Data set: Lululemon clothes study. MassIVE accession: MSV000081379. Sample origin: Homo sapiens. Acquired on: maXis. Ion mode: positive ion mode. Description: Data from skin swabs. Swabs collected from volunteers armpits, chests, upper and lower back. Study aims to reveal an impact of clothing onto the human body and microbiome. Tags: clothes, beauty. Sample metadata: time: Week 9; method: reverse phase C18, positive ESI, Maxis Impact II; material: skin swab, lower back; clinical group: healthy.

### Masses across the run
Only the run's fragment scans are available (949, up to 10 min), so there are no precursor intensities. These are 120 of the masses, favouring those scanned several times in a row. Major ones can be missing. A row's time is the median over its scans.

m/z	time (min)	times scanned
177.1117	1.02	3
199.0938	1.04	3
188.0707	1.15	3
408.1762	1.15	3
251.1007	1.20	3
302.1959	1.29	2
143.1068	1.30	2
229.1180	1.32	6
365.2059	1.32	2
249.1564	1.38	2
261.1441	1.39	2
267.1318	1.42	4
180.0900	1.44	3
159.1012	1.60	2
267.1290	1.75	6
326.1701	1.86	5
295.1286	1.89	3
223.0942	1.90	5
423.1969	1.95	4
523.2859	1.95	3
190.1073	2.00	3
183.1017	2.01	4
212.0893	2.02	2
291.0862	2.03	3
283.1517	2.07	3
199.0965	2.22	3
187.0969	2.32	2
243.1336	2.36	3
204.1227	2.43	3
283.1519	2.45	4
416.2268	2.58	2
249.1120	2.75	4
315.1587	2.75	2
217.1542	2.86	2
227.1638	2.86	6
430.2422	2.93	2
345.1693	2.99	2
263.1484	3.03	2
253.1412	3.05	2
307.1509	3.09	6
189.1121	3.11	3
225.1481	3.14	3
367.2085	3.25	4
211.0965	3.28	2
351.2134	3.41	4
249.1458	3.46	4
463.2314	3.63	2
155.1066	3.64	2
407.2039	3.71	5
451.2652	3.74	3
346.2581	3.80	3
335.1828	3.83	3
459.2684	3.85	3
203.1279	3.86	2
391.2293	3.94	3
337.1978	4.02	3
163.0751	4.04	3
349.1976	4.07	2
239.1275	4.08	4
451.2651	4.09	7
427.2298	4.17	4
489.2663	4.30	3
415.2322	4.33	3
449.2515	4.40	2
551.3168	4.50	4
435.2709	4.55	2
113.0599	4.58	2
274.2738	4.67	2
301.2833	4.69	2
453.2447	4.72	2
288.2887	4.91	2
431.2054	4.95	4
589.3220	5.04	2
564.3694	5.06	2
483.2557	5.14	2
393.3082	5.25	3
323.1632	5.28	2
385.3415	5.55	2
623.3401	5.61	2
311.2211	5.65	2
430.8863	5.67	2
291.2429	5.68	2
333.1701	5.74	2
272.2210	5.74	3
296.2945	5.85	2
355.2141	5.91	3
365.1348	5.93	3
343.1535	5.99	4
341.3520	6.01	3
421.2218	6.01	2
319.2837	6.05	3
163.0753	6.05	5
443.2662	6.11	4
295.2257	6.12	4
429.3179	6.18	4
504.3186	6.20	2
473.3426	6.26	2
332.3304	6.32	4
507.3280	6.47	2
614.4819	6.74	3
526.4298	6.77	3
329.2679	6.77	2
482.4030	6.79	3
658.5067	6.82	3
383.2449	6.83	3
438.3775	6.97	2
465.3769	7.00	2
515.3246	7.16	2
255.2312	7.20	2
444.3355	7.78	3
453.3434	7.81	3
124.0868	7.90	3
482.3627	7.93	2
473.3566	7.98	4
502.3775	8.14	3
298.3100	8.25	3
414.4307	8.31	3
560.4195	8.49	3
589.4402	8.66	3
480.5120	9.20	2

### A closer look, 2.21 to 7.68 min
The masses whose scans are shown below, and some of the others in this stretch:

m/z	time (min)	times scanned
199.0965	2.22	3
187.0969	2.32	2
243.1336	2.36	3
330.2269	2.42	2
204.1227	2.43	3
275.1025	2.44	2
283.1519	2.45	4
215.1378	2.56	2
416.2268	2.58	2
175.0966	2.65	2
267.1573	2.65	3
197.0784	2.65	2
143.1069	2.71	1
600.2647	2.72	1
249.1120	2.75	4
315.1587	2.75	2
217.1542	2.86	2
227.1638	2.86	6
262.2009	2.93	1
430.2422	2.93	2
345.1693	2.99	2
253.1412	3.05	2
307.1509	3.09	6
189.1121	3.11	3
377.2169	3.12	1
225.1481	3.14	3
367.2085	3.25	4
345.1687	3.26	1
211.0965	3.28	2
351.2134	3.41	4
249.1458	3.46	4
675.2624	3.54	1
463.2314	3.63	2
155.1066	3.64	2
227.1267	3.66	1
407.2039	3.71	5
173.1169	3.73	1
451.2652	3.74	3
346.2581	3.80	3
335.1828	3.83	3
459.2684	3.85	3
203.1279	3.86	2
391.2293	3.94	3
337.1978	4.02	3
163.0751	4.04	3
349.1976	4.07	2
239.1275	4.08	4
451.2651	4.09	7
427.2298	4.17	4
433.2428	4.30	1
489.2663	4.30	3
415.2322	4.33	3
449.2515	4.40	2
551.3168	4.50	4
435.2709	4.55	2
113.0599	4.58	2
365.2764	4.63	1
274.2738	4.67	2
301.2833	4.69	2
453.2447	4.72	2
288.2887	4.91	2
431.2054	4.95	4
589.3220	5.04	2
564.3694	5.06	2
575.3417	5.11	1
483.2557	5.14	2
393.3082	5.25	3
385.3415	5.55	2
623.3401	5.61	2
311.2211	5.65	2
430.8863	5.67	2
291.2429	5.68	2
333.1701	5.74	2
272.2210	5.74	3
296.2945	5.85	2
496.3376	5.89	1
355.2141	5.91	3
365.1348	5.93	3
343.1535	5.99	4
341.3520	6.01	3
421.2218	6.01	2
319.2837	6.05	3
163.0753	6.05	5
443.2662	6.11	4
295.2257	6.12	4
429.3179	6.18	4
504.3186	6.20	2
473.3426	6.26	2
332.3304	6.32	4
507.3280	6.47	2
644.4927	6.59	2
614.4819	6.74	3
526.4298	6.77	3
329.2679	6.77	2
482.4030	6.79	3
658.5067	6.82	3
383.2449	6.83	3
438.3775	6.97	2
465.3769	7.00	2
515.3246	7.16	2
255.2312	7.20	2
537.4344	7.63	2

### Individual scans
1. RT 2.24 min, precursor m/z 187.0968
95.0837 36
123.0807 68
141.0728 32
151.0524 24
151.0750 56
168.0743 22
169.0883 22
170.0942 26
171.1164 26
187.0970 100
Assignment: C9H15O4+; most likely C9H14O4 as [M+H]+. No structure assigned.
Assigned peaks: m/z 187.0970 precursor | m/z 151.0750 C9H11O2+ (loss of 2 H2O) | m/z 123.0807 C8H11O+ (loss of CH2O2 + H2O) | m/z 95.0837 C7H11+ (loss of C2H4O4)

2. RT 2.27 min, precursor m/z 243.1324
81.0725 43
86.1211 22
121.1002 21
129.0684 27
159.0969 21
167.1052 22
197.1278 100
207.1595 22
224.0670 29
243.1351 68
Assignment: Ion formula C11H19N2O4+; adduct and structure open. This scan alone may not settle the call. Much of the strong signal is not assigned to this ion.

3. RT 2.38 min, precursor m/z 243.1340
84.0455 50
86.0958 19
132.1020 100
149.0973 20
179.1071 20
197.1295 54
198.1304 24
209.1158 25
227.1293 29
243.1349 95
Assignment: Best ion formula, uncertain: C11H19N2O4+. Likely class: Carboxylic acids and derivatives.
Assigned peaks: m/z 243.1349 precursor | m/z 197.1295 C10H17N2O2+ (loss of CH2O2) | m/z 149.0973 C10H13O+ (loss of CH6N2O3) | m/z 132.1020 C6H14NO2+ (loss of C5H5NO2) | m/z 86.0958 C5H12N+ (loss of C6H7NO4) | m/z 84.0455 C4H6NO+ (loss of C7H13NO3)
Possible structures for C11H18N2O4 [M+H]+ (probability): Pyroglutamylleucine, CC(C)CC(NC(=O)C1CCC(=O)N1)C(=O)O 0.29 | PyroglutamylIsoleucine, CCC(C)C(NC(=O)C1CCC(=O)N1)C(=O)O 0.06 | 2-[(5-oxopyrrolidine-2-carbonyl)amino]hexanoic acid, CCCCC(NC(=O)C1CCC(=O)N1)C(=O)O 0.04 | not listed 0.61

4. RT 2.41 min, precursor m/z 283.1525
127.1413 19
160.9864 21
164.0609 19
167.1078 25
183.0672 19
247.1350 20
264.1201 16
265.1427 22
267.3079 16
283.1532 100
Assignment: Best ion formula, uncertain: C15H23O5+. This scan alone may not settle the call. Much of the strong signal is not assigned to this ion.

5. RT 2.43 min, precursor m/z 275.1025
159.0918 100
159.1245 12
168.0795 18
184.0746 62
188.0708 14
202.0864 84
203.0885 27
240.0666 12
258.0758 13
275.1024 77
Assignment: Precursor loses NH3 to 258.0758, H2O + NH3 to 240.0666. Formula candidates: C14H15N2O4+, score 0.85. If right, neutral C14H14N2O4, [M+H]+. If C14H15N2O4+: peaks explained: 258.0758 C14H12NO4+, 240.0666 C14H10NO3+, 202.0864 C12H12NO2+, 188.0708 C11H10NO2+, 168.0795 C12H10N+, 159.0918 C10H11N2+. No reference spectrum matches.

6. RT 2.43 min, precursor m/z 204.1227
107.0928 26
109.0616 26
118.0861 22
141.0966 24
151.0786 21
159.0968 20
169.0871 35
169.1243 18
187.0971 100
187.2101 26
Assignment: Best ion formula, uncertain: C9H18NO4+. Much of the strong signal is not assigned to this ion.

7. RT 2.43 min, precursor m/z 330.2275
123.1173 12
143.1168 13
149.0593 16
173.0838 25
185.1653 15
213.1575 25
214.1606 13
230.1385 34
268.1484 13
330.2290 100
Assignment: Best ion formula, uncertain: C17H32NO5+. This scan alone may not settle the call.

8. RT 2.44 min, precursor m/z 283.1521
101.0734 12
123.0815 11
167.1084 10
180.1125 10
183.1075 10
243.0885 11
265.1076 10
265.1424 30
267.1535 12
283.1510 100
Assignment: Best ion formula, uncertain: C15H23O5+. This scan alone may not settle the call.

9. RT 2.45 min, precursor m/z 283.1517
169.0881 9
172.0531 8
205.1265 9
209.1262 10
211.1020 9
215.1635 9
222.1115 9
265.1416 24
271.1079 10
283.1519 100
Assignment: Best ion formula, uncertain: C15H23O5+. This scan alone may not settle the call.

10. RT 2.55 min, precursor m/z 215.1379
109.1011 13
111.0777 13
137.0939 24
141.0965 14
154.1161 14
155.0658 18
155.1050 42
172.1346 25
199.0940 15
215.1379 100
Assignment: Ion formula C10H19N2O3+; adduct and structure open. This scan alone may not settle the call.

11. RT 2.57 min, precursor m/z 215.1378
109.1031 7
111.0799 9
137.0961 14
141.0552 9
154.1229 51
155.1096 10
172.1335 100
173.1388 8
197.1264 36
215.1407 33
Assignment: C10H19N2O3+; most likely C10H18N2O3 as [M+H]+. No structure assigned.
Assigned peaks: m/z 215.1407 precursor | m/z 197.1264 C10H17N2O2+ (loss of H2O) | m/z 172.1335 C9H18NO2+ (loss of HNCO) | m/z 154.1229 C9H16NO+ (loss of CH3NO2) | m/z 141.0552 C7H9O3+ (loss of C3H10N2) | m/z 137.0961 C9H13O+ (loss of CH6N2O2) | m/z 111.0799 C7H11O+ (loss of C3H8N2O2) | m/z 109.1031 C8H13+ (loss of C2H6N2O3)
Possible structures for C10H18N2O3 [M+H]+ (probability): Dethiobiotin, CC1NC(=O)NC1CCCCCC(=O)O 0.37 | 2-[1-[(carbamoylamino)methyl]cyclohexyl]acetic acid, NC(=O)NCC1(CC(=O)O)CCCCC1 0.16 | not listed 0.47

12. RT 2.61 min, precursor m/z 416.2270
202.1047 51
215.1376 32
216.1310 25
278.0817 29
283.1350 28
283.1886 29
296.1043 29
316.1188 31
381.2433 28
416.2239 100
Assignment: Ion formula C20H34NO8+; adduct and structure open. This scan alone may not settle the call.

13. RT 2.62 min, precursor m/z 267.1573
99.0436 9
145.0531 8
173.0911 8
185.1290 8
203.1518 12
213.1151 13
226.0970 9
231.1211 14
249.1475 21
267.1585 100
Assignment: Best ion formula, uncertain: C15H23O4+. This scan alone may not settle the call.

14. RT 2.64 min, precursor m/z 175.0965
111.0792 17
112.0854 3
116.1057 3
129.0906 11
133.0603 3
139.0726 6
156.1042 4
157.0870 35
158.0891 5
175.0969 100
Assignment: Likely Suberic acid, O=C(O)CCCCCCC(=O)O (C8H14O4, [M+H]+). Likely class: Fatty Acyls.
Assigned peaks: m/z 175.0969 precursor | m/z 157.0870 C8H13O3+ (loss of H2O) | m/z 129.0906 C7H13O2+ (loss of CH2O2) | m/z 111.0792 C7H11O+ (loss of CH2O2 + H2O)
Possible structures for C8H14O4 [M+H]+ (probability): Suberic acid, O=C(O)CCCCCCC(=O)O 0.75 | not listed 0.25

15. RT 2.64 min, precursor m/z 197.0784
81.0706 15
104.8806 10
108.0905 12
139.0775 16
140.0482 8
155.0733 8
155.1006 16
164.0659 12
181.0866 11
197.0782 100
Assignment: Comes out with scan 14, and together they fit one molecule, C8H14O4, as [M+H]+ there and [M+Na]+ here. So this ion is probably C8H14NaO4+.

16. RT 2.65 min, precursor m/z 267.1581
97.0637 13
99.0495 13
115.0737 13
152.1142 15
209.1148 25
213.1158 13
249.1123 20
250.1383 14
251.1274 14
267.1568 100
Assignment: Best ion formula, uncertain: C15H23O4+. This scan alone may not settle the call. Much of the strong signal is not assigned to this ion.

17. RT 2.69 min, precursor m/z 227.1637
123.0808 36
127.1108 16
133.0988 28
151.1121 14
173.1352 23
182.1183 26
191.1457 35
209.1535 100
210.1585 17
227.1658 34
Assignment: Best ion formula, uncertain: C13H23O3+.

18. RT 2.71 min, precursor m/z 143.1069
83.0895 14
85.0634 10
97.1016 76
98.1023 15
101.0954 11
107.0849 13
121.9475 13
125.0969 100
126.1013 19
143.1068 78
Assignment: C8H15O2+; most likely C8H14O2 as [M+H]+. No structure assigned. Likely class: Lactones.
Assigned peaks: m/z 143.1068 precursor | m/z 125.0969 C8H13O+ (loss of H2O) | m/z 107.0849 C8H11+ (loss of 2 H2O) | m/z 101.0954 C6H13O+ (loss of C2H2O) | m/z 97.1016 C7H13+ (loss of CH2O2) | m/z 85.0634 C5H9O+ (loss of C3H6O)
Possible structures for C8H14O2 [M+H]+ (probability): CCCC1CCCC(=O)O1 0.21 | gamma-Octanolactone, CCCCC1CCC(=O)O1 0.12 | not listed 0.67

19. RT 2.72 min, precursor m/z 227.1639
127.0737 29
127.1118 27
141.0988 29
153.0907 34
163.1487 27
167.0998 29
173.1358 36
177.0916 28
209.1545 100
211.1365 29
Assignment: Ion formula C13H23O3+; adduct and structure open.

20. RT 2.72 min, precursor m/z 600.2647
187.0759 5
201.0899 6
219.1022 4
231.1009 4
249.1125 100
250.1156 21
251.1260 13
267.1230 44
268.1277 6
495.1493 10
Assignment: Formula C28H38O13, ion [M+NH4]+. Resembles Lyoniresinol 9'-glucoside (C1(CO)OC(OCC2C(CO)Cc3cc(OC)c(O)c(OC)c3C2c2cc(OC)c(O)c(OC)c2)C(O)C(O)C1O) but not peak for peak; possibly an isomer. Could also be COc1cc(C2c3c(cc(OC)c(O)c3OC)CC(COC3OC(CO)C(O)C(O)C3O)C2CO)cc(OC)c1O.
Assigned peaks: m/z 267.1230 C14H19O5+ | m/z 251.1260 C14H19O4+ | m/z 249.1125 C14H17O4+ | m/z 231.1009 C14H15O3+ | m/z 219.1022 C13H15O3+ | m/z 201.0899 C13H13O2+ | m/z 187.0759 C12H11O2+

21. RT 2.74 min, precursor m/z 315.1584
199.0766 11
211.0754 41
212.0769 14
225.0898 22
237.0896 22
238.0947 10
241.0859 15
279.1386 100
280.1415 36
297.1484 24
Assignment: C19H23O4+; most likely C19H22O4 as [M+H]+. No structure assigned.
Assigned peaks: m/z 297.1484 C19H21O3+ (loss of H2O) | m/z 279.1386 C19H19O2+ (loss of 2 H2O) | m/z 241.0859 C15H13O3+ (loss of C4H10O) | m/z 237.0896 C16H13O2+ | m/z 225.0898 C15H13O2+ (loss of C4H10O2) | m/z 211.0754 C14H11O2+ (loss of C5H12O2) | m/z 199.0766 C13H11O2+ (loss of C6H12O2)
Possible structures for C19H22O4 [M+H]+ (probability): Oc1ccc2cc1Oc1ccc(cc1)CCC(O)CC(O)CC2 0.32 | Oc1ccc2cc1Oc1ccc(cc1)CCCCC(O)C(O)C2 (in silico) 0.04 | Oc1ccc2cc1Oc1ccc(cc1)C(O)CCCC(O)CC2 0.04 | Oc1ccc2cc1Oc1ccc(cc1)C(O)CC(O)CCCC2 0.03 | not listed 0.57

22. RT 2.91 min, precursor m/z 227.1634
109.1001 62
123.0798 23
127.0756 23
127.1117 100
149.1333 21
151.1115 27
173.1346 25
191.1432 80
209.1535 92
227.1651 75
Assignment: Ion formula C13H23O3+; adduct and structure open.
Assigned peaks: m/z 227.1651 precursor | m/z 209.1535 C13H21O2+ (loss of H2O) | m/z 191.1432 C13H19O+ (loss of 2 H2O) | m/z 173.1346 C13H17+ (loss of 3 H2O) | m/z 151.1115 C10H15O+ (loss of C3H8O2) | m/z 149.1333 C11H17+ (loss of C2H6O3) | m/z 127.1117 C8H15O+ (loss of C5H8O2) | m/z 127.0756 C7H11O2+ (loss of C6H12O) | m/z 123.0798 C8H11O+ (loss of C5H12O2) | m/z 109.1001 C8H13+ (loss of C5H10O3)

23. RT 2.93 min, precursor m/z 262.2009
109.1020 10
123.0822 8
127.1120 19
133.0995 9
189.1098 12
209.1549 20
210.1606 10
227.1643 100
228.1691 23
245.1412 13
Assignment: C13H28NO4+; most likely C13H24O4 as [M+NH4]+. No structure assigned.
Assigned peaks: m/z 227.1643 C13H23O3+ (loss of H2O + NH3) | m/z 209.1549 C13H21O2+ (loss of 2 H2O + NH3) | m/z 133.0995 C10H13+ | m/z 127.1120 C8H15O+ (loss of C5H13NO3) | m/z 123.0822 C8H11O+ | m/z 109.1020 C8H13+

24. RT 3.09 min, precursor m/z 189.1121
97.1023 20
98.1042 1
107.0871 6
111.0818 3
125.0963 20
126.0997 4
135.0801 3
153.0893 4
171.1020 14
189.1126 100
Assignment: [M+H]+ of C9H16O4. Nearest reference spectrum Azelaic acid, O=C(O)CCCCCCCC(=O)O; the fit is partial, so an isomer is as likely. In shorthand, FA 9:1;O2.
Assigned peaks: m/z 189.1126 precursor | m/z 171.1020 C9H15O3+ (loss of H2O) | m/z 153.0893 C9H13O2+ (loss of 2 H2O) | m/z 135.0801 C9H11O+ (loss of 3 H2O) | m/z 125.0963 C8H13O+ (loss of CH2O2 + H2O) | m/z 107.0871 C8H11+ | m/z 97.1023 C7H13+ (loss of C2H4O4)

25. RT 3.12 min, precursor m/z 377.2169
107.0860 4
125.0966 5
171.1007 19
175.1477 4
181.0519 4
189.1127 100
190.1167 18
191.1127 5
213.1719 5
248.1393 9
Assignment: Comes out with scan 24, and together they fit one molecule, C9H16O4, as [M+H]+ there and [2M+H]+ here. So this ion is probably C18H33O8+.
Assigned peaks: m/z 189.1127 C9H17O4+ (loss of C9H16O4) | m/z 175.1477 C13H19+ | m/z 171.1007 C9H15O3+ | m/z 125.0966 C8H13O+

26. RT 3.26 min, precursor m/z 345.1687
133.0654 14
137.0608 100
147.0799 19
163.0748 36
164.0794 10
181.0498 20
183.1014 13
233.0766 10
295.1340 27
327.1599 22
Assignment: Ion formula C20H25O5+; adduct and structure open.
Assigned peaks: m/z 327.1599 C20H23O4+ (loss of H2O) | m/z 295.1340 C19H19O3+ | m/z 183.1014 C10H15O3+ (loss of C10H10O2) | m/z 181.0498 C9H9O4+ (loss of C11H16O) | m/z 163.0748 C10H11O2+ (loss of C10H14O3) | m/z 147.0799 C10H11O+ (loss of C10H14O4) | m/z 137.0608 C8H9O2+ | m/z 133.0654 C9H9O+
Possible structures (probability): 3,4-Divanillyltetrahydrofuran, COc1cc(CC2COCC2Cc2ccc(O)c(OC)c2)ccc1O as [M+H]+ 0.05 | Secoisolariciresinol, COc1cc(CC(CO)C(CO)Cc2ccc(O)c(OC)c2)ccc1O as [M+H-H2O]+ 0.05 | not listed 0.90

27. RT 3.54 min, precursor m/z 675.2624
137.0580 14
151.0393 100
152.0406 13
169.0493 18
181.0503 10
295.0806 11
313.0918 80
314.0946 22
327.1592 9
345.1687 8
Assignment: C34H43O14+; most likely C34H42O14 as [M+H]+. No structure assigned. Likely class: Lignan glycosides.
Assigned peaks: m/z 345.1687 C20H25O5+ | m/z 327.1592 C20H23O4+ | m/z 313.0918 C14H17O8+ | m/z 295.0806 C14H15O7+ | m/z 181.0503 C9H9O4+ | m/z 169.0493 C8H9O4+ | m/z 151.0393 C8H7O3+ | m/z 137.0580 C8H9O2+
Possible structures for C34H42O14 [M+H]+ (probability): COc1cc(CC(CO)C(CO)Cc2ccc(OC3OC(COC(=O)c4ccc(O)c(OC)c4)C(O)C(O)C3O)c(OC)c2)ccc1O 0.44 | not listed 0.56

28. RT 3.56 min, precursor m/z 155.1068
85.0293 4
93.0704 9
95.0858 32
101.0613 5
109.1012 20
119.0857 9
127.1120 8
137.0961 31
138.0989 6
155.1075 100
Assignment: Ion formula C9H15O2+; adduct and structure open. Likely class: Lactones.
Assigned peaks: m/z 155.1075 precursor | m/z 137.0961 C9H13O+ (loss of H2O) | m/z 127.1120 C8H15O+ (loss of CO) | m/z 119.0857 C9H11+ (loss of 2 H2O) | m/z 109.1012 C8H13+ (loss of CH2O2) | m/z 101.0613 C5H9O2+ (loss of C4H6) | m/z 95.0858 C7H11+ (loss of C2H4O2) | m/z 93.0704 C7H9+ (loss of C2H6O2) | m/z 85.0293 C4H5O2+ (loss of C5H10)

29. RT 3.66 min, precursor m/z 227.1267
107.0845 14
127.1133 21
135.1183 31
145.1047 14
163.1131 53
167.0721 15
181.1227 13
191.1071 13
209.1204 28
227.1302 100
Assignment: Ion formula C12H19O4+; adduct and structure open.
Assigned peaks: m/z 227.1302 precursor | m/z 191.1071 C12H15O2+ (loss of 2 H2O) | m/z 181.1227 C11H17O2+ (loss of CH2O2) | m/z 167.0721 C9H11O3+ (loss of C3H8O) | m/z 163.1131 C11H15O+ (loss of CH2O2 + H2O) | m/z 135.1183 C10H15+ (loss of C2H4O4) | m/z 127.1133 C8H15O+ (loss of C4H4O3) | m/z 107.0845 C8H11+ (loss of C4H8O4)

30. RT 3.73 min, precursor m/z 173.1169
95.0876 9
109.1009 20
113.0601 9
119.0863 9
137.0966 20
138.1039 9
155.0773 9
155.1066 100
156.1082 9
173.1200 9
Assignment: C9H17O3+; most likely C9H16O3 as [M+H]+. No structure assigned.
Assigned peaks: m/z 155.1066 C9H15O2+ (loss of H2O) | m/z 137.0966 C9H13O+ (loss of 2 H2O) | m/z 119.0863 C9H11+ (loss of 3 H2O) | m/z 113.0601 C6H9O2+ (loss of C3H8O) | m/z 109.1009 C8H13+ (loss of CH2O2 + H2O)
Possible structures for C9H16O3 [M+H]+ (probability): 4-oxononanoic acid, CCCCCC(=O)CCC(=O)O 0.20 | 6-(2-hydroxybutyl)oxan-2-one, CCC(O)CC1CCCC(=O)O1 0.06 | not listed 0.74

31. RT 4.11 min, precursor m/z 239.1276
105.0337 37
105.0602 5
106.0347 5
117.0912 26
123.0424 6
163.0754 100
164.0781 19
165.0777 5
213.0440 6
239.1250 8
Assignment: C13H19O4+; most likely C13H18O4 as [M+H]+. No structure assigned. Likely class: Benzene and substituted derivatives.
Assigned peaks: m/z 163.0754 C10H11O2+ (loss of C3H8O2) | m/z 123.0424 C7H7O2+ (loss of C6H12O2) | m/z 117.0912 C6H13O2+ (loss of C7H6O2) | m/z 105.0337 C7H5O+ (loss of C6H14O3)

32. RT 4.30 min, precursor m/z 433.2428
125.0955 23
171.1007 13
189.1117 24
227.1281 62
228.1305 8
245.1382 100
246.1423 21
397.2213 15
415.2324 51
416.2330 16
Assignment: Best ion formula, uncertain: C21H37O9+.
Assigned peaks: m/z 415.2324 C21H35O8+ (loss of H2O) | m/z 397.2213 C21H33O7+ (loss of 2 H2O) | m/z 245.1382 C12H21O5+ (loss of C9H16O4) | m/z 227.1281 C12H19O4+ | m/z 189.1117 C9H17O4+ | m/z 171.1007 C9H15O3+ | m/z 125.0955 C8H13O+

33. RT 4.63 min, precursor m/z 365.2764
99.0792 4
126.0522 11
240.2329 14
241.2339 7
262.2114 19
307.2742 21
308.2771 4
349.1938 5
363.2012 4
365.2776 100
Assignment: [M+Na]+ of C19H38N2O3: Lauramidopropyl betaine, CCCCCCCCCCCC(=O)NCCC[N+](C)(C)CC(=O)[O-], or an isomer much like it.
Assigned peaks: m/z 365.2776 precursor | m/z 262.2114 C15H29NNaO+ (loss of C4H9NO2) | m/z 240.2329 C15H30NO+ (loss of C4H8NNaO2) | m/z 126.0522 C4H9NNaO2+ | m/z 99.0792 C6H11O+

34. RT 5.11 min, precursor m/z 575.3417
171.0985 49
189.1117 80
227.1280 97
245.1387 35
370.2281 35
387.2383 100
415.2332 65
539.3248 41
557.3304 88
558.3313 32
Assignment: C29H51O11+; most likely C29H50O11 as [M+H]+. No structure assigned. Likely class: Glycerolipids.
Assigned peaks: m/z 557.3304 C29H49O10+ (loss of H2O) | m/z 539.3248 C29H47O9+ (loss of 2 H2O) | m/z 415.2332 C21H35O8+ (loss of C8H16O3) | m/z 387.2383 C20H35O7+ (loss of C9H16O4) | m/z 245.1387 C12H21O5+ | m/z 227.1280 C12H19O4+ | m/z 189.1117 C9H17O4+

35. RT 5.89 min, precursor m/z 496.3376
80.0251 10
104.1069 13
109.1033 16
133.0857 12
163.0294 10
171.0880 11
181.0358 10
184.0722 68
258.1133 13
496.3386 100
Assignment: Level 3: LPC 16:0 | C24H50NO7P | [M+H]+.
Assigned peaks: m/z 184.0722 C5H15NO4P+ | m/z 104.1069 C5H14NO+

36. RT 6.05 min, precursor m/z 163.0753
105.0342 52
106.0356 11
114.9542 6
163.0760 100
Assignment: Ion formula C10H11O2+; adduct and structure open. Possibly formed in the source.
Assigned peaks: m/z 163.0760 precursor | m/z 105.0342 C7H5O+ (loss of C3H6O)

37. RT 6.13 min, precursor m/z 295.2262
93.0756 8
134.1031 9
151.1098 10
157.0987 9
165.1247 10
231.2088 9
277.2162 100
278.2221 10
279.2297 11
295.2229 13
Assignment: Ion formula C18H31O3+; adduct and structure open.
Assigned peaks: m/z 277.2162 C18H29O2+ (loss of H2O) | m/z 231.2088 C17H27+ (loss of CH2O2 + H2O)

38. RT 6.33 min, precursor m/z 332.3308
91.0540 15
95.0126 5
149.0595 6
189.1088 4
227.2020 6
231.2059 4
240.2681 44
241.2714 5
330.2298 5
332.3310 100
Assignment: [M]+ of C23H42N: Benzyl-dimethyl-tetradecylammonium, CCCCCCCCCCCCCC[N+](C)(C)Cc1ccccc1, or an isomer much like it. Likely class: Benzene and substituted derivatives.
Assigned peaks: m/z 332.3310 precursor | m/z 240.2681 C16H34N+ (loss of C7H8) | m/z 91.0540 C7H7+
Possible structures (probability): Benzyl-dimethyl-tetradecylammonium, CCCCCCCCCCCCCC[N+](C)(C)Cc1ccccc1 as [M]+ 0.44 | N-benzylhexadecan-1-amine, CCCCCCCCCCCCCCCCNCc1ccccc1 as [M+H]+ 0.06 | Piptamine(antibiotic), CCCCCCCCCCCCCCCN(C)Cc1ccccc1 as [M+H]+ 0.04 | not listed 0.46

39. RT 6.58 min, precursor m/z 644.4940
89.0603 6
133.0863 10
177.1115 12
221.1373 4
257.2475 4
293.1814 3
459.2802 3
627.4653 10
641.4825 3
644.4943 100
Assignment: Ion formula C32H70NO11+; adduct and structure open.
Assigned peaks: m/z 644.4943 precursor | m/z 627.4653 C32H67O11+ (loss of NH3) | m/z 459.2802 C20H43O11+ (loss of C12H27N) | m/z 257.2475 C16H33O2+ | m/z 221.1373 C10H21O5+ | m/z 177.1115 C8H17O4+ | m/z 133.0863 C6H13O3+ | m/z 89.0603 C4H9O2+

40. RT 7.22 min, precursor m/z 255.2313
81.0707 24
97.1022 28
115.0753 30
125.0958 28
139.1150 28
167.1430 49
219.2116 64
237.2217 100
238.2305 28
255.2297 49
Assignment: Ion formula C16H31O2+; adduct and structure open.
Assigned peaks: m/z 255.2297 precursor | m/z 237.2217 C16H29O+ (loss of H2O) | m/z 219.2116 C16H27+ (loss of 2 H2O) | m/z 167.1430 C11H19O+ (loss of C5H12O) | m/z 125.0958 C8H13O+ (loss of C8H18O) | m/z 115.0753 C6H11O2+ (loss of C10H20) | m/z 97.1022 C7H13+ (loss of C9H18O2) | m/z 81.0707 C6H9+ (loss of C10H22O2)

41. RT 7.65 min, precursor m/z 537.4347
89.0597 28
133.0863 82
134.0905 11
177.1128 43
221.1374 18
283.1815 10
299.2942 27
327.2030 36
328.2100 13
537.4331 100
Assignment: C29H61O8+; most likely C29H60O8 as [M+H]+. No structure assigned.
Assigned peaks: m/z 537.4331 precursor | m/z 327.2030 C14H31O8+ | m/z 299.2942 C19H39O2+
Possible structures for C29H60O8 [M+H]+ (probability): CCCCCCCCCCCCCCCOCCOCCOCCOCCOCCOCCOCCO 0.29 | not listed 0.71

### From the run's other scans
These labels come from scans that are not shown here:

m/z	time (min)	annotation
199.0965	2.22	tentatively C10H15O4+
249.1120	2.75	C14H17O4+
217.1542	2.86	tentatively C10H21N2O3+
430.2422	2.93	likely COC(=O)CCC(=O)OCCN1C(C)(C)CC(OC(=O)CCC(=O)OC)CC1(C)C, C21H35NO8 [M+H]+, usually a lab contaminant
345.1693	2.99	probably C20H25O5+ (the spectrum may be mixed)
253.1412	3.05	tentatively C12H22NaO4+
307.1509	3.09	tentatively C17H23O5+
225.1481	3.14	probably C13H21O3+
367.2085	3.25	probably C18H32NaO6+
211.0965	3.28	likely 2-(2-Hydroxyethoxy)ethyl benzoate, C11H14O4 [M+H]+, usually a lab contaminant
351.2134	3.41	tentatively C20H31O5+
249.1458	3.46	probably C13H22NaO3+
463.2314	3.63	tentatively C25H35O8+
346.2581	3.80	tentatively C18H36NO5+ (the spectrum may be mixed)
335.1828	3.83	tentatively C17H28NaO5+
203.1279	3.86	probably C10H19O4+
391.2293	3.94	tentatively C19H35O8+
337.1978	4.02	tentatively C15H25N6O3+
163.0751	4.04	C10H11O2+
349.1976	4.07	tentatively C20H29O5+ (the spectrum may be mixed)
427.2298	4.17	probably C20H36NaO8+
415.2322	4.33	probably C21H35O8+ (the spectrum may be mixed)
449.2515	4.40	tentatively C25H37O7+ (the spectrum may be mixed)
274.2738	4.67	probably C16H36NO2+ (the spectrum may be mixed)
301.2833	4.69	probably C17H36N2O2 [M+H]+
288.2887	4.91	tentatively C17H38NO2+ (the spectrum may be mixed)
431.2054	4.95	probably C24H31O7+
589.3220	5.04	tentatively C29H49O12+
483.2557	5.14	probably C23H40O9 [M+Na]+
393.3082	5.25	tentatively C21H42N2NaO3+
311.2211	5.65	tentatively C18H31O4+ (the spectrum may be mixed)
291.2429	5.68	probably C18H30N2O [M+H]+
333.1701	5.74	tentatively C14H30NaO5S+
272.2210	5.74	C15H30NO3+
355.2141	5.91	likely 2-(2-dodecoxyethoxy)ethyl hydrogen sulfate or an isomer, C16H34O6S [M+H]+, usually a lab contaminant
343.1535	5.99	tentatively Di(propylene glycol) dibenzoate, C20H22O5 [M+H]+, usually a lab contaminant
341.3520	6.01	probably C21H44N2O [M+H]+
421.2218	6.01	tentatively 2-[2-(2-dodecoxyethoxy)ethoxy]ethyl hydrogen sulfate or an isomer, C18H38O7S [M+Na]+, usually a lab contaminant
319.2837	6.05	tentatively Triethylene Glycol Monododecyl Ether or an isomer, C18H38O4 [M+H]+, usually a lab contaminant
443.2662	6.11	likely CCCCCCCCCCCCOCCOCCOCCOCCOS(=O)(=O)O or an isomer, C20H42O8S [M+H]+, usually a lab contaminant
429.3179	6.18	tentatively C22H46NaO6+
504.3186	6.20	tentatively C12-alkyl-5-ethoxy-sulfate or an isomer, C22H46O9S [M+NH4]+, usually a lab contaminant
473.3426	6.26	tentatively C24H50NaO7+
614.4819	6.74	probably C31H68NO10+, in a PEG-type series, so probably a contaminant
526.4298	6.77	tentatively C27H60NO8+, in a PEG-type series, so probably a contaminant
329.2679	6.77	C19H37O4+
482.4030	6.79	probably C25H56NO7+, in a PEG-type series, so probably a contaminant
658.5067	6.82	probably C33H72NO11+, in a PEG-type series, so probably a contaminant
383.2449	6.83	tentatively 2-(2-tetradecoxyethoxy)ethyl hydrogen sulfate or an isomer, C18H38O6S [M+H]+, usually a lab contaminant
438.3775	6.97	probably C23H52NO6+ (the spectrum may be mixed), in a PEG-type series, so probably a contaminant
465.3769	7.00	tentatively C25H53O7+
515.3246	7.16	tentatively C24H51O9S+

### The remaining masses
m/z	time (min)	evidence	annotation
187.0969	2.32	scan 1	probably C9H14O4 [M+H]+
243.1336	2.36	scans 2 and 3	probably C11H19N2O4+ (the spectrum may be mixed)
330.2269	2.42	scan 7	tentatively C17H32NO5+
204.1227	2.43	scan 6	tentatively C9H18NO4+ (the spectrum may be mixed)
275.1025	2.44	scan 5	not assigned
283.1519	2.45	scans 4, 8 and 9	tentatively C15H23O5+ (the spectrum may be mixed)
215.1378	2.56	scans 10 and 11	probably C10H18N2O3 [M+H]+
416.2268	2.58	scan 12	probably C20H34NO8+
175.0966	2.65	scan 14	likely Suberic acid, C8H14O4 [M+H]+
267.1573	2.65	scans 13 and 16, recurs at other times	tentatively C15H23O4+ (perhaps background, or a peak's tail)
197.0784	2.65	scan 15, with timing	probably [M+Na]+ of the molecule that gives 175.0966 (likely Suberic acid)
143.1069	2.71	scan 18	probably C8H14O2 [M+H]+
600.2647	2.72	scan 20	tentatively Lyoniresinol 9'-glucoside or an isomer, C28H38O13 [M+NH4]+
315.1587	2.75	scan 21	probably C19H22O4 [M+H]+
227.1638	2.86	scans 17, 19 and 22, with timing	probably [M+H-H2O]+ of the molecule that gives 262.2009 (C13H24O4)
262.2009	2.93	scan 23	probably C13H24O4 [M+NH4]+
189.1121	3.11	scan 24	tentatively Azelaic acid or an isomer, C9H16O4 [M+H]+
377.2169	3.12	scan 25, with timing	probably [2M+H]+ of the molecule that gives 189.1121 (tentatively Azelaic acid or an isomer)
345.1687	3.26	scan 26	C20H25O5+
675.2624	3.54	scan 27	probably C34H42O14 [M+H]+
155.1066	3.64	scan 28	C9H15O2+
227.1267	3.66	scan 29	C12H19O4+
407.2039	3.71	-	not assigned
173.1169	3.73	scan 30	probably C9H16O3 [M+H]+
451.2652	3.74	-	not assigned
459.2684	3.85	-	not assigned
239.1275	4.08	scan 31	probably C13H18O4 [M+H]+
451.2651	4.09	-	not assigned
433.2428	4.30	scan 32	tentatively C21H37O9+
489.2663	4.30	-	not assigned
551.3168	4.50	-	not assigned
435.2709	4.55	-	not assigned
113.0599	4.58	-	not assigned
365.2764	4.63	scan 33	Lauramidopropyl betaine or an isomer, C19H38N2O3 [M+Na]+, usually a lab contaminant
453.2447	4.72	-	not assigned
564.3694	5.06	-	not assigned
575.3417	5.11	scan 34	probably C29H50O11 [M+H]+
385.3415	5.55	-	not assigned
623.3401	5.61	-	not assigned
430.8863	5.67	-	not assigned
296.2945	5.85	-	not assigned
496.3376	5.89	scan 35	LPC 16:0, C24H50NO7P [M+H]+
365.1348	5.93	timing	probably [M+Na]+ of the molecule that gives 343.1535 (tentatively Di(propylene glycol) dibenzoate), usually a lab contaminant
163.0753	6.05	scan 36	C10H11O2+
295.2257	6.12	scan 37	C18H31O3+
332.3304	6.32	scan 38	Benzyl-dimethyl-tetradecylammonium or an isomer, C23H42N [M]+, usually a lab contaminant
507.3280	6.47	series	likely a PEG-type polymer or detergent, one of a series 44.026 Da apart in neutral mass
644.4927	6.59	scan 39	C32H70NO11+
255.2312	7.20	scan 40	C16H31O2+
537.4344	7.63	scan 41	probably C29H60O8 [M+H]+

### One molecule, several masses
- At 2.65 min, 2 masses probably come from one molecule, likely Suberic acid (C8H14O4): 175.0966 [M+H]+ and 197.0784 [M+Na]+.
- At 2.93 min, 2 masses probably come from one molecule, C13H24O4: 262.2009 [M+NH4]+ and 227.1638 [M+H-H2O]+.
- At 3.11 min, 2 masses probably come from one molecule, tentatively Azelaic acid or an isomer (C9H16O4): 189.1121 [M+H]+ and 377.2169 [2M+H]+.
- At 5.99 min, 2 masses probably come from one molecule, tentatively Di(propylene glycol) dibenzoate (C20H22O5), usually a lab contaminant: 343.1535 [M+H]+ and 365.1348 [M+Na]+.